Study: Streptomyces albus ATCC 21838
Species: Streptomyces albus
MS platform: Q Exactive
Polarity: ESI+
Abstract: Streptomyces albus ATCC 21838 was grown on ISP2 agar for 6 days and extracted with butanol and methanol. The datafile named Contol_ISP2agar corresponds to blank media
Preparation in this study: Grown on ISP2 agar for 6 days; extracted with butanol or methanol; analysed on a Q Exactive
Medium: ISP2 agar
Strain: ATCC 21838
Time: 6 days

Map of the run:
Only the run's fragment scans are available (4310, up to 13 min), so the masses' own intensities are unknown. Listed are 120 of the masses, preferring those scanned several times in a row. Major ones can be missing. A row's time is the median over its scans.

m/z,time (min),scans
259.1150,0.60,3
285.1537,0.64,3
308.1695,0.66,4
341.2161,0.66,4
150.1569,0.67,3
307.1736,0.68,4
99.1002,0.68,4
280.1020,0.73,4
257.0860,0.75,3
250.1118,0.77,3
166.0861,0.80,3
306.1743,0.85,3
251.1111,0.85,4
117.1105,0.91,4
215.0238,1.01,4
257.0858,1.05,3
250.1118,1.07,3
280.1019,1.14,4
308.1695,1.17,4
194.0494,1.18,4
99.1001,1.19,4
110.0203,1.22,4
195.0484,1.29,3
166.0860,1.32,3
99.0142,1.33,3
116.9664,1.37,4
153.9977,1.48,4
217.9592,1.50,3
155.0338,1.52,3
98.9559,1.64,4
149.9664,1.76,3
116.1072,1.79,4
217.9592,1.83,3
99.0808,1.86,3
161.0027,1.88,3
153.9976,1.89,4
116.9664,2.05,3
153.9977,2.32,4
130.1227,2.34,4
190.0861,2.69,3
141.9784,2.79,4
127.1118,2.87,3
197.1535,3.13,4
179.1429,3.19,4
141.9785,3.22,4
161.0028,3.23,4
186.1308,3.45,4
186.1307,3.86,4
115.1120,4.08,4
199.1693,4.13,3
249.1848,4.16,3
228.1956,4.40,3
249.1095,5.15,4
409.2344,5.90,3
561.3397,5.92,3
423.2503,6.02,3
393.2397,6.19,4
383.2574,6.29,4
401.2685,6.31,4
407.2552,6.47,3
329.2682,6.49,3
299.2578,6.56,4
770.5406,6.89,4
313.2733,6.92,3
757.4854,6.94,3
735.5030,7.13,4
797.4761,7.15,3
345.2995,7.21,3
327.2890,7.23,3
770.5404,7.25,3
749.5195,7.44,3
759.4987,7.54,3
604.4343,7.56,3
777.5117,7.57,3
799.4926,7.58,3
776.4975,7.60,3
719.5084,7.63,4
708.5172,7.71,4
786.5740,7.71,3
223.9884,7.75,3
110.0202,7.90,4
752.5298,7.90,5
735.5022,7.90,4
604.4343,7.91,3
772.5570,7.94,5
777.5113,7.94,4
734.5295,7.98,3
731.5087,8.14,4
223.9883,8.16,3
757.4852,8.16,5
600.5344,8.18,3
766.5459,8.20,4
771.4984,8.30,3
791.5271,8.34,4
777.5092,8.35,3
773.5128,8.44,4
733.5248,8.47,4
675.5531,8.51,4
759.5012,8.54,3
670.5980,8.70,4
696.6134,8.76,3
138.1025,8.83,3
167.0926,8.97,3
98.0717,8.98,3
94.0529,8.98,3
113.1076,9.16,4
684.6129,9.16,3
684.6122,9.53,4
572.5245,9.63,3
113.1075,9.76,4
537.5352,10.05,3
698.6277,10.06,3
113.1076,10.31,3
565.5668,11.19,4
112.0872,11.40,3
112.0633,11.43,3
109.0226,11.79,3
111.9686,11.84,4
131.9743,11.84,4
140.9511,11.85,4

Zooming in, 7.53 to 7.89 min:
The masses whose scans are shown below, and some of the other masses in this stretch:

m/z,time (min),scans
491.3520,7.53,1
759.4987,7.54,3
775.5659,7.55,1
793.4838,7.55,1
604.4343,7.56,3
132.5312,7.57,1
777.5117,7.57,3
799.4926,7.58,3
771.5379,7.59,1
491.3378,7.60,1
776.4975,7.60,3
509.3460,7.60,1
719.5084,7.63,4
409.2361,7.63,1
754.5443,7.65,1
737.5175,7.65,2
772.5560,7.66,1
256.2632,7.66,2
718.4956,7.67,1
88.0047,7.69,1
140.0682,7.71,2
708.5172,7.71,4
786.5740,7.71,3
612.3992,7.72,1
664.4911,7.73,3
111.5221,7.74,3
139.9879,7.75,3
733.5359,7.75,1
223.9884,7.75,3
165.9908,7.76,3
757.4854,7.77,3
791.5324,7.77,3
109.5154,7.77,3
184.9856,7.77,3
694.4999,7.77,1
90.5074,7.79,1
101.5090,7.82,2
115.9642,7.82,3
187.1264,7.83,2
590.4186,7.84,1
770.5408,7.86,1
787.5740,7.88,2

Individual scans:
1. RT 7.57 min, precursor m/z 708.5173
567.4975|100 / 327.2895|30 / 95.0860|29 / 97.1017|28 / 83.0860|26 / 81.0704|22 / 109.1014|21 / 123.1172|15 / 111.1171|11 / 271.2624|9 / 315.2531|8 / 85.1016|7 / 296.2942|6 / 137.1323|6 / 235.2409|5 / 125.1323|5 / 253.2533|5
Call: Composition C37H75NO9P+; not identified further. Likely class: Glycerophospholipids.
Peak formulas, by exact mass: 567.4975 = C35H67O5+ | 327.2895 = C20H39O3+ | 315.2531 = C18H35O4+ | 296.2942 = C19H38NO+ | 253.2533 = C17H33O+ | 137.1323 = C10H17+ | 125.1323 = C9H17+ | 123.1172 = C9H15+ | 111.1171 = C8H15+ | 109.1014 = C8H13+ | 97.1017 = C7H13+ | 95.0860 = C7H11+ | 85.1016 = C6H13+ | 83.0860 = C6H11+ | 81.0704 = C6H9+

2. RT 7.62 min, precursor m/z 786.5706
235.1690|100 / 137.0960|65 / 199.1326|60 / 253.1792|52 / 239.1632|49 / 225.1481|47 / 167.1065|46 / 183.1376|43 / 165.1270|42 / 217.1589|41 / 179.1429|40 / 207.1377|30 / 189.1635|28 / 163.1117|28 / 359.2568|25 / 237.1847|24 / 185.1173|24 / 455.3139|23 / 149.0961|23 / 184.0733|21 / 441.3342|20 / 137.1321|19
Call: Small ions: 137.1321 C10H17+. No confident formula. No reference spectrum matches.

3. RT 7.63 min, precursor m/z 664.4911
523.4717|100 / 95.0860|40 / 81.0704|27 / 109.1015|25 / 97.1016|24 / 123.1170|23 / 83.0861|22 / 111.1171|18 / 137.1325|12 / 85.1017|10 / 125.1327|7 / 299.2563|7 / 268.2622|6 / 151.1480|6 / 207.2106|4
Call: PE 30:0, C35H70NO8P, [M+H]+; phosphatidylethanolamine by its class-specific fragments.
Peak formulas, by exact mass: 523.4717 = C33H63O4+ | 207.2106 = C15H27+ | 151.1480 = C11H19+ | 137.1325 = C10H17+ | 125.1327 = C9H17+ | 123.1170 = C9H15+ | 111.1171 = C8H15+ | 109.1015 = C8H13+ | 97.1016 = C7H13+ | 95.0860 = C7H11+ | 85.1017 = C6H13+ | 83.0861 = C6H11+ | 81.0704 = C6H9+

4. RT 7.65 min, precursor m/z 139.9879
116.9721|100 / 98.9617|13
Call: Reads as inorganic or metal-containing ion.

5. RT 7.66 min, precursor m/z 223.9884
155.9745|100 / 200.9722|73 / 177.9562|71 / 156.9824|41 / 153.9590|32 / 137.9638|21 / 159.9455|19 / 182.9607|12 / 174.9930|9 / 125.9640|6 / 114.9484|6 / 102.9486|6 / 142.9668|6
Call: Reads as inorganic or metal-containing ion.

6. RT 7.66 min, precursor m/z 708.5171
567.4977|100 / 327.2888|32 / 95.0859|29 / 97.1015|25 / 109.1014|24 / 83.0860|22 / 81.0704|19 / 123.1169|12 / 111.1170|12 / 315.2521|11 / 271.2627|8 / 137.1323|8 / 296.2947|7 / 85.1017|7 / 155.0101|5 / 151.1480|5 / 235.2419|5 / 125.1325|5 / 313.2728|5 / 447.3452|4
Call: Composition C37H75NO9P+; not identified further. Likely class: Glycerophospholipids.
Peak formulas, by exact mass: 567.4977 = C35H67O5+ | 327.2888 = C20H39O3+ | 296.2947 = C19H38NO+ | 271.2627 = C17H35O2+ | 235.2419 = C17H31+ | 155.0101 = C3H8O5P+ | 151.1480 = C11H19+ | 137.1323 = C10H17+ | 125.1325 = C9H17+ | 123.1169 = C9H15+ | 111.1170 = C8H15+ | 109.1014 = C8H13+ | 97.1015 = C7H13+ | 95.0859 = C7H11+ | 85.1017 = C6H13+ | 83.0860 = C6H11+ | 81.0704 = C6H9+

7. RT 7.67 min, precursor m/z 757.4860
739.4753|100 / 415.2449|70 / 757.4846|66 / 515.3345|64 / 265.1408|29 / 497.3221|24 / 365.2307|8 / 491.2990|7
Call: Ion C42H70NaO10+, likely [M+Na]+ of C42H70O10; structure open. Likely class: Prenol lipids.
Peak formulas, by exact mass: 757.4846 = precursor | 739.4753 = C42H68NaO9+ | 515.3345 = C29H48NaO6+ | 491.2990 = C26H44NaO7+ | 415.2449 = C23H36NaO5+ | 365.2307 = C19H34NaO5+ | 265.1408 = C13H22NaO4+
Candidates for C42H70O10 [M+Na]+, with the chance of each: 17-Epi-deoxy(O-8)-salinomycin, CCC(C(=O)O)C1CCC(C)C(C(C)C(O)C(C)C(=O)C(CC)C2OC3(C=CCC4(CCC(C)(C5CCC(O)(CC)C(C)O5)O4)O3)C(C)CC2C)O1 0.48 | CCC1CCC(C2(C)CCC3(O2)OC2(CCC3=O)OC(C(CC)C(=O)C(C)C(O)C(C)C3OC(C(CC)C(=O)O)CCC3C)C(C)CC2C)OC1C 0.22 | CCC(CC(C)C(O)C(C)C1OC(C(CC)C(=O)O)CCC1C)C1OC2(C=CC(=O)C3(CCC(C)(C4CCC(O)(CC)C(C)O4)O3)O2)C(C)CC1C 0.05 | none of these 0.25

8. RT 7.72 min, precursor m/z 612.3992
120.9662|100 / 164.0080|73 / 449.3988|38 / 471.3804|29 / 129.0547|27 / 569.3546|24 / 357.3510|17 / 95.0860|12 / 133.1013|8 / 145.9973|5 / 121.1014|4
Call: Composition C31H60NNaO7P+; not identified further.
Peak formulas, by exact mass: 471.3804 = C29H52NaO3+ | 164.0080 = C2H8NNaO4P+ | 145.9973 = C2H6NNaO3P+ | 133.1013 = C10H13+ | 129.0547 = C6H9O3+ | 121.1014 = C9H13+ | 95.0860 = C7H11+

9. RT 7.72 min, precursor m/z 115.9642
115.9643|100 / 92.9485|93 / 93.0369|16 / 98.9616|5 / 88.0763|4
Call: Reads as inorganic or metal-containing ion.

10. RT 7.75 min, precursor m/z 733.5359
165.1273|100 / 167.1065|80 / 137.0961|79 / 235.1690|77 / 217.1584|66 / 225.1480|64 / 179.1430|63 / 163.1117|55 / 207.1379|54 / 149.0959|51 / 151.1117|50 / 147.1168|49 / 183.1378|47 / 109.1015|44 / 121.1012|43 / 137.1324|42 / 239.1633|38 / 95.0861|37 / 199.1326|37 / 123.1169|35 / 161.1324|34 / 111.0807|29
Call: Small ions: 161.1324 C12H17+, 147.1168 C11H15+, 137.1324 C10H17+, 123.1169 C9H15+, 121.1012 C9H13+, 111.0807 C7H11O+, 109.1015 C8H13+, 95.0861 C7H11+. Formula candidates: C42H73N2O8+, score 0.34. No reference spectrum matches.

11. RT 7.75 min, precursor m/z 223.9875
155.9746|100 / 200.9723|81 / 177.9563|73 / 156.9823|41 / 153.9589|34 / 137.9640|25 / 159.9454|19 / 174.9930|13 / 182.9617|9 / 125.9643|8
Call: Reads as inorganic or metal-containing ion.

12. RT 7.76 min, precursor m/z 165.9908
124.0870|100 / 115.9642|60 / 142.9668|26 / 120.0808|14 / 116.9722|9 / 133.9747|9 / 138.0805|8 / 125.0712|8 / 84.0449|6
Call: No confident formula. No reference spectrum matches.

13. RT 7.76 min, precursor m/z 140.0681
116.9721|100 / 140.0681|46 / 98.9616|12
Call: Reads as inorganic or metal-containing ion. This scan alone may not settle the call.

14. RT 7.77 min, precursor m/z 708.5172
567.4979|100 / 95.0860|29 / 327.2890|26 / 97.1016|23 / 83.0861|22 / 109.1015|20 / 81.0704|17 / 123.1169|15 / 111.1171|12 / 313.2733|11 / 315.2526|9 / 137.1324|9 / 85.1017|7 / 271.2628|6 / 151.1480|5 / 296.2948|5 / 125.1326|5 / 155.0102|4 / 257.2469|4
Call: Composition C37H75NO9P+; not identified further.
Peak formulas, by exact mass: 567.4979 = C35H67O5+ | 327.2890 = C20H39O3+ | 315.2526 = C18H35O4+ | 313.2733 = C19H37O3+ | 296.2948 = C19H38NO+ | 271.2628 = C17H35O2+ | 257.2469 = C16H33O2+ | 155.0102 = C3H8O5P+ | 151.1480 = C11H19+ | 137.1324 = C10H17+ | 125.1326 = C9H17+ | 123.1169 = C9H15+ | 111.1171 = C8H15+ | 109.1015 = C8H13+ | 97.1016 = C7H13+ | 95.0860 = C7H11+ | 85.1017 = C6H13+ | 83.0861 = C6H11+ | 81.0704 = C6H9+

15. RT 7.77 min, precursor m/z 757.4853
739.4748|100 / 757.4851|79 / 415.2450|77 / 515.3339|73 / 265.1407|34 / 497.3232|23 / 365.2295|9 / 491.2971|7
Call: Ion C42H70NaO10+, likely [M+Na]+ of C42H70O10; structure open. Likely class: Prenol lipids.
Peak formulas, by exact mass: 757.4851 = precursor | 739.4748 = C42H68NaO9+ | 515.3339 = C29H48NaO6+ | 497.3232 = C29H46NaO5+ | 491.2971 = C26H44NaO7+ | 415.2450 = C23H36NaO5+ | 365.2295 = C19H34NaO5+ | 265.1407 = C13H22NaO4+
Candidates for C42H70O10 [M+Na]+, with the chance of each: 17-Epi-deoxy(O-8)-salinomycin, CCC(C(=O)O)C1CCC(C)C(C(C)C(O)C(C)C(=O)C(CC)C2OC3(C=CCC4(CCC(C)(C5CCC(O)(CC)C(C)O5)O4)O3)C(C)CC2C)O1 0.48 | CCC1CCC(C2(C)CCC3(O2)OC2(CCC3=O)OC(C(CC)C(=O)C(C)C(O)C(C)C3OC(C(CC)C(=O)O)CCC3C)C(C)CC2C)OC1C 0.22 | CCC(CC(C)C(O)C(C)C1OC(C(CC)C(=O)O)CCC1C)C1OC2(C=CC(=O)C3(CCC(C)(C4CCC(O)(CC)C(C)O4)O3)O2)C(C)CC1C 0.05 | none of these 0.25

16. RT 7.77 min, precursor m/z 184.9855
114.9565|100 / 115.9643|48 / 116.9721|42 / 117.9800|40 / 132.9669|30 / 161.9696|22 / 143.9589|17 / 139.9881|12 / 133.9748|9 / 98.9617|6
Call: Reads as inorganic or metal-containing ion.

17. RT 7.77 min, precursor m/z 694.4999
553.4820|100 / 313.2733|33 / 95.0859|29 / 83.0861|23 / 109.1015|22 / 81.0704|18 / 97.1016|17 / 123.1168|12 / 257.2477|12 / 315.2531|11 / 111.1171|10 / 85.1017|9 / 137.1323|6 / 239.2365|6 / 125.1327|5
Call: Composition C36H73NO9P+; not identified further.
Peak formulas, by exact mass: 553.4820 = C34H65O5+ | 315.2531 = C18H35O4+ | 313.2733 = C19H37O3+ | 257.2477 = C16H33O2+ | 239.2365 = C16H31O+ | 137.1323 = C10H17+ | 125.1327 = C9H17+ | 123.1168 = C9H15+ | 111.1171 = C8H15+ | 109.1015 = C8H13+ | 97.1016 = C7H13+ | 95.0859 = C7H11+ | 85.1017 = C6H13+ | 83.0861 = C6H11+ | 81.0704 = C6H9+

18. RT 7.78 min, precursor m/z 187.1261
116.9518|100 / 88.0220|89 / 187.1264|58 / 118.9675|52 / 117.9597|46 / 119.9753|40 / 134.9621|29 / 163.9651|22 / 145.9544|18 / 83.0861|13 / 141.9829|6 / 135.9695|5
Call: Best ion formula, uncertain: C9H19N2S+. Much of the strong signal is not assigned to this ion.

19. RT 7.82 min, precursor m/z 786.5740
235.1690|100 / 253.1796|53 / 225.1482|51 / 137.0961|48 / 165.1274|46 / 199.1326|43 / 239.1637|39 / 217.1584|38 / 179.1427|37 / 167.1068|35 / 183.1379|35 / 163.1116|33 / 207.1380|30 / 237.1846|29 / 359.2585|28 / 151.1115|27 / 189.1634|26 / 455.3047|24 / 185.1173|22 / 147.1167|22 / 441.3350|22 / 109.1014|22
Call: Small ions: 147.1167 C11H15+, 109.1014 C8H13+. No confident formula. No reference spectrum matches.

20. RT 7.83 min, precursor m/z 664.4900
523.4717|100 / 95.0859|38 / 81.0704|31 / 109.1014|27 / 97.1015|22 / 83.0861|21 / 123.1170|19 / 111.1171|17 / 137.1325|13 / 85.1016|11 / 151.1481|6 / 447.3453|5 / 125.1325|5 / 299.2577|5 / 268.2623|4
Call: Lipid: PE 30:0 (C35H70NO8P, [M+H]+). Sum composition; the individual chains are not resolved.
Peak formulas, by exact mass: 523.4717 = C33H63O4+ | 299.2577 = C18H35O3+ | 151.1481 = C11H19+ | 137.1325 = C10H17+ | 125.1325 = C9H17+ | 123.1170 = C9H15+ | 111.1171 = C8H15+ | 109.1014 = C8H13+ | 97.1015 = C7H13+ | 95.0859 = C7H11+ | 85.1016 = C6H13+ | 83.0861 = C6H11+ | 81.0704 = C6H9+

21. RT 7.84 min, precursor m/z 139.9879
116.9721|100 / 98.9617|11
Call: Reads as inorganic or metal-containing ion. This scan alone may not settle the call.

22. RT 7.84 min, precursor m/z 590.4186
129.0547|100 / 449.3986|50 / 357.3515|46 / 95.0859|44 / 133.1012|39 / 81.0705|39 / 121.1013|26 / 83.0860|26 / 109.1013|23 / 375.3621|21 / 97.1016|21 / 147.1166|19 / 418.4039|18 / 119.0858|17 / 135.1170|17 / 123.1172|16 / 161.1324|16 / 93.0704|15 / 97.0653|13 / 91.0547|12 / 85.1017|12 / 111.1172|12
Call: Ion C31H61NO7P+, likely [M+H]+ of C31H60NO7P; structure open. Likely class: Glycerophospholipids.
Peak formulas, by exact mass: 449.3986 = C29H53O3+ | 418.4039 = C28H52NO+ | 375.3621 = C26H47O+ | 357.3515 = C26H45+ | 161.1324 = C12H17+ | 147.1166 = C11H15+ | 135.1170 = C10H15+ | 133.1012 = C10H13+ | 129.0547 = C6H9O3+ | 123.1172 = C9H15+ | 121.1013 = C9H13+ | 119.0858 = C9H11+ | 111.1172 = C8H15+ | 109.1013 = C8H13+ | 97.1016 = C7H13+ | 97.0653 = C6H9O+ | 95.0859 = C7H11+ | 93.0704 = C7H9+ | 91.0547 = C7H7+ | 85.1017 = C6H13+ | 83.0860 = C6H11+ | 81.0705 = C6H9+

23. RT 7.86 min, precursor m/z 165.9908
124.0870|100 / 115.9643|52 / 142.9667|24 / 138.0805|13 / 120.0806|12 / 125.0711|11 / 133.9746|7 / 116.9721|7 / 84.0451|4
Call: No confident formula. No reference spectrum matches.

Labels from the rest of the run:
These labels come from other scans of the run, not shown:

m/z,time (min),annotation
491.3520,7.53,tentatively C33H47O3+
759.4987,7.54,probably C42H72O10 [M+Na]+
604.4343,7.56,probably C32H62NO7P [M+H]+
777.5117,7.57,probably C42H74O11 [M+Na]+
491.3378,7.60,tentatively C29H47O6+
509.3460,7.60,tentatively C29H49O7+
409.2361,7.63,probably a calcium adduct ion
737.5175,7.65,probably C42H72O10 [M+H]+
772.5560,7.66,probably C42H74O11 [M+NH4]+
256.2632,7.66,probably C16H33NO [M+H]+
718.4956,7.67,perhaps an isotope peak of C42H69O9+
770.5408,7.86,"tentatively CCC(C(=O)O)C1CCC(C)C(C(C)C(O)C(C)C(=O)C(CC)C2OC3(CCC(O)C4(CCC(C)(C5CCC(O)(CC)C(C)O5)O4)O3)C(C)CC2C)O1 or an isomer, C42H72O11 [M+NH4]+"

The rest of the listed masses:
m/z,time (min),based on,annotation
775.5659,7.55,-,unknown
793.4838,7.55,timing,probably [M+K]+ of the molecule that gives 777.5117 (C42H74O11)
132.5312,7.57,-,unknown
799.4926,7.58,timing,probably [M+2Na-H]+ of the molecule that gives 777.5117 (C42H74O11)
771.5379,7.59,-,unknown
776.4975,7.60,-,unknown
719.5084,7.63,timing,probably [M+H-H2O]+ of the molecule that gives 737.5175 (C42H72O10)
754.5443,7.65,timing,probably [M+NH4]+ of the molecule that gives 737.5175 (C42H72O10)
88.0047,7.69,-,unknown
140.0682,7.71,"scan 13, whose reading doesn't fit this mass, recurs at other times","unknown (perhaps background, or a peak's tail)"
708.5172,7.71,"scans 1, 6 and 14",C37H75NO9P+
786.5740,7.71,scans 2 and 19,unknown
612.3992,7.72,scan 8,C31H60NNaO7P+
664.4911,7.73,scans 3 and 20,"PE 30:0, C35H70NO8P [M+H]+"
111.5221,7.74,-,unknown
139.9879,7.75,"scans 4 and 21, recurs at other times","probably an inorganic or metal-containing ion (perhaps background, or a peak's tail)"
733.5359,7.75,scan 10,unknown
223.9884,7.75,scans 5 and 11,probably an inorganic or metal-containing ion
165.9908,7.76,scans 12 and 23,unknown
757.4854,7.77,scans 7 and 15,probably C42H70O10 [M+Na]+
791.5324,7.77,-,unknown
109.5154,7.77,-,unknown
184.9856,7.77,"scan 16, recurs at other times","probably an inorganic or metal-containing ion (perhaps background, or a peak's tail)"
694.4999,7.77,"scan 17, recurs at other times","C36H73NO9P+ (perhaps background, or a peak's tail)"
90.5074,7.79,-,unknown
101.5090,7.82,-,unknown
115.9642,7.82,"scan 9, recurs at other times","probably an inorganic or metal-containing ion (perhaps background, or a peak's tail)"
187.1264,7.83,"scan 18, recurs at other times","tentatively C9H19N2S+ (the spectrum may be mixed) (perhaps background, or a peak's tail)"
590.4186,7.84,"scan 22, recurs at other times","probably C31H60NO7P [M+H]+ (perhaps background, or a peak's tail)"
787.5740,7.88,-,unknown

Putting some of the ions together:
- At 7.57 min, 3 masses probably come from one molecule, C42H74O11: 777.5117 [M+Na]+, 793.4838 [M+K]+ and 799.4926 [M+2Na-H]+.
- At 7.65 min, 3 masses probably come from one molecule, C42H72O10: 737.5175 [M+H]+, 754.5443 [M+NH4]+ and 719.5084 [M+H-H2O]+.